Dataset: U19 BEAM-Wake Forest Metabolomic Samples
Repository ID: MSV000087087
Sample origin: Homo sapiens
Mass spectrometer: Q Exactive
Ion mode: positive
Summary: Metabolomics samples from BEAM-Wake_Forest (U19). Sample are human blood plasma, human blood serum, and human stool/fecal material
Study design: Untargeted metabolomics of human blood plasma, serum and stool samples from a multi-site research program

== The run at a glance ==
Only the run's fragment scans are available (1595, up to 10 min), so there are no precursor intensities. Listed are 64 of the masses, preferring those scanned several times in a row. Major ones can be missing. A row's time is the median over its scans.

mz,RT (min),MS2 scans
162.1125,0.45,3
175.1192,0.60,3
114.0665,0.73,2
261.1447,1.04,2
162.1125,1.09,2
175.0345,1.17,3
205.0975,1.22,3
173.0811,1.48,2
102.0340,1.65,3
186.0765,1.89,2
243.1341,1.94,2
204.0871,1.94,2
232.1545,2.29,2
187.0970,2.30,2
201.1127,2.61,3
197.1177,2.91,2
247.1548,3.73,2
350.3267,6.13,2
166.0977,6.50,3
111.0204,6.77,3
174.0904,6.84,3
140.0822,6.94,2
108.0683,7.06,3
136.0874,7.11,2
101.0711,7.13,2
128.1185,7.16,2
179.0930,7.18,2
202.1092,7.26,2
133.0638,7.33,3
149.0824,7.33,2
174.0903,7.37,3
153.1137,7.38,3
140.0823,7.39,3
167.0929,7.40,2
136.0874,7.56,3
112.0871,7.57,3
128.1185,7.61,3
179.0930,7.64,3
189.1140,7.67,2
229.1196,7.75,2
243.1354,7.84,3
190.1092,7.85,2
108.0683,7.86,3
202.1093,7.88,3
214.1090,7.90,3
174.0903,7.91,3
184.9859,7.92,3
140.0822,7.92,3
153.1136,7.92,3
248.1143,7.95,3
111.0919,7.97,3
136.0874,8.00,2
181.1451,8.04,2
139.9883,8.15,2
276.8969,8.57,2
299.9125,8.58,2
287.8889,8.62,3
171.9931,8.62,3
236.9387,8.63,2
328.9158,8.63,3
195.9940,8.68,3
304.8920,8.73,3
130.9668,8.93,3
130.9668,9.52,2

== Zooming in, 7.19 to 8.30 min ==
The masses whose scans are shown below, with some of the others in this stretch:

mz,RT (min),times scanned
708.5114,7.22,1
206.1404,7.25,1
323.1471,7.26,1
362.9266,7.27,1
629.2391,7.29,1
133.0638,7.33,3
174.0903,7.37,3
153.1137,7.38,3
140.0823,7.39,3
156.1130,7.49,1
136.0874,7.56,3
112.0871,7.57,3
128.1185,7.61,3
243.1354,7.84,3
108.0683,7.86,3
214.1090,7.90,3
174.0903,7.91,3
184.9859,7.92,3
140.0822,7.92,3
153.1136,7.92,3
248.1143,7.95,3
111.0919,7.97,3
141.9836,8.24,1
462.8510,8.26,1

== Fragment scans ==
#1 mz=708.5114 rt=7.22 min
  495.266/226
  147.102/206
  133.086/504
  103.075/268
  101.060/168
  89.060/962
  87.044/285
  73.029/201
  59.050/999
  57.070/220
Small ions: 147.102 C7H15O3+, 133.086 C6H13O3+, 103.075 C5H11O2+, 101.060 C5H9O2+, 89.060 C4H9O2+, 87.044 C4H7O2+, 73.029 C3H5O2+, 59.050 C3H7O+, 57.070 C4H9+.

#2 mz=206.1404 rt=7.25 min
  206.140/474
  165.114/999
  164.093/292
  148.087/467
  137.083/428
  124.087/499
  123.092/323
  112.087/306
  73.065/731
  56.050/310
Best ion formula, uncertain: C10H16N5+. A better scan would help confirm this. Estimated probability 0.86.
Peak formulas, by exact mass: 206.140 precursor; 165.114 C8H13N4+; 164.093 C7H10N5+; 148.087 C8H10N3+; 137.083 C6H9N4+; 124.087 C6H10N3+; 123.092 C7H11N2+; 112.087 C5H10N3+; 56.050 C3H6N+

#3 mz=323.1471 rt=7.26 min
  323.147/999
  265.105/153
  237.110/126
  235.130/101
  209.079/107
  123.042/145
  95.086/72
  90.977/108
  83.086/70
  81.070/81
Best ion formula, uncertain: C15H24NaO6+. Estimated probability 0.65.
Peak formulas, by exact mass: 323.147 precursor; 265.105 C12H18NaO5+; 237.110 C11H18NaO4+; 235.130 C12H20NaO3+; 209.079 C9H14NaO4+; 123.042 C5H8NaO2+; 95.086 C7H11+; 83.086 C6H11+; 81.070 C6H9+

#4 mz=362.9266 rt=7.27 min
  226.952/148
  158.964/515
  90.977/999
Reads as salt cluster ion. Estimated probability 0.94.

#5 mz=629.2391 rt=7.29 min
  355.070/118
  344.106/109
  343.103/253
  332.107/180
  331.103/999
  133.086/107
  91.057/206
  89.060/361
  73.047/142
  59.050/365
Small ions: 133.086 C6H13O3+, 89.060 C4H9O2+, 59.050 C3H7O+.

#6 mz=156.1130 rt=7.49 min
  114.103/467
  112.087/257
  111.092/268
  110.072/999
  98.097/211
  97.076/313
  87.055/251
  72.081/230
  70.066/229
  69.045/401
Ion C7H14N3O+, likely [M+H]+ of C7H13N3O; structure open. Estimated probability 0.84.
Peak formulas, by exact mass: 114.103 C5H12N3+; 112.087 C5H10N3+; 111.092 C6H11N2+; 110.072 C5H8N3+; 98.097 C6H12N+; 97.076 C5H9N2+; 87.055 C3H7N2O+; 72.081 C4H10N+; 70.066 C4H8N+; 69.045 C3H5N2+

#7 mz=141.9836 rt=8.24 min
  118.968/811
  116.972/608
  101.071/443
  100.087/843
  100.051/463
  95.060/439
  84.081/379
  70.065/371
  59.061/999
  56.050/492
Unassigned.

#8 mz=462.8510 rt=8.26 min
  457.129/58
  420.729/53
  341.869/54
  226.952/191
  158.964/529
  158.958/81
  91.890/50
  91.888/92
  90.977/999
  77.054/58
Reads as salt cluster ion (C4H8O10Cl2Na6K+). Estimated probability 0.87.

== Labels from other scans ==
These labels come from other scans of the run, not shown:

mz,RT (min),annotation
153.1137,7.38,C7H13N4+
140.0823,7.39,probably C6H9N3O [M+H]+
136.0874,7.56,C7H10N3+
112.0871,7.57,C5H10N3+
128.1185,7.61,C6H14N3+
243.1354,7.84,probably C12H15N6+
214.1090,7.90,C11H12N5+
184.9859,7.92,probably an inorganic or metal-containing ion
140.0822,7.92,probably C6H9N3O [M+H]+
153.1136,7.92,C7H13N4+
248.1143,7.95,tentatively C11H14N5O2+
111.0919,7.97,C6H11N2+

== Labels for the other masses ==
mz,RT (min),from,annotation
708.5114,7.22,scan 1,unlabelled
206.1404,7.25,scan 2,tentatively C10H16N5+
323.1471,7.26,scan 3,tentatively C15H24NaO6+
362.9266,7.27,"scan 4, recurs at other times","probably a salt cluster ion (perhaps background, or a peak's tail)"
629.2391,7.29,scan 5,unlabelled
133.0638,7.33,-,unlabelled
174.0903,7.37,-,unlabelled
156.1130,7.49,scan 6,probably C7H13N3O [M+H]+
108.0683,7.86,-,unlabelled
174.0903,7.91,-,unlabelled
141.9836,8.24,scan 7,unlabelled
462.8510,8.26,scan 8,probably a salt cluster ion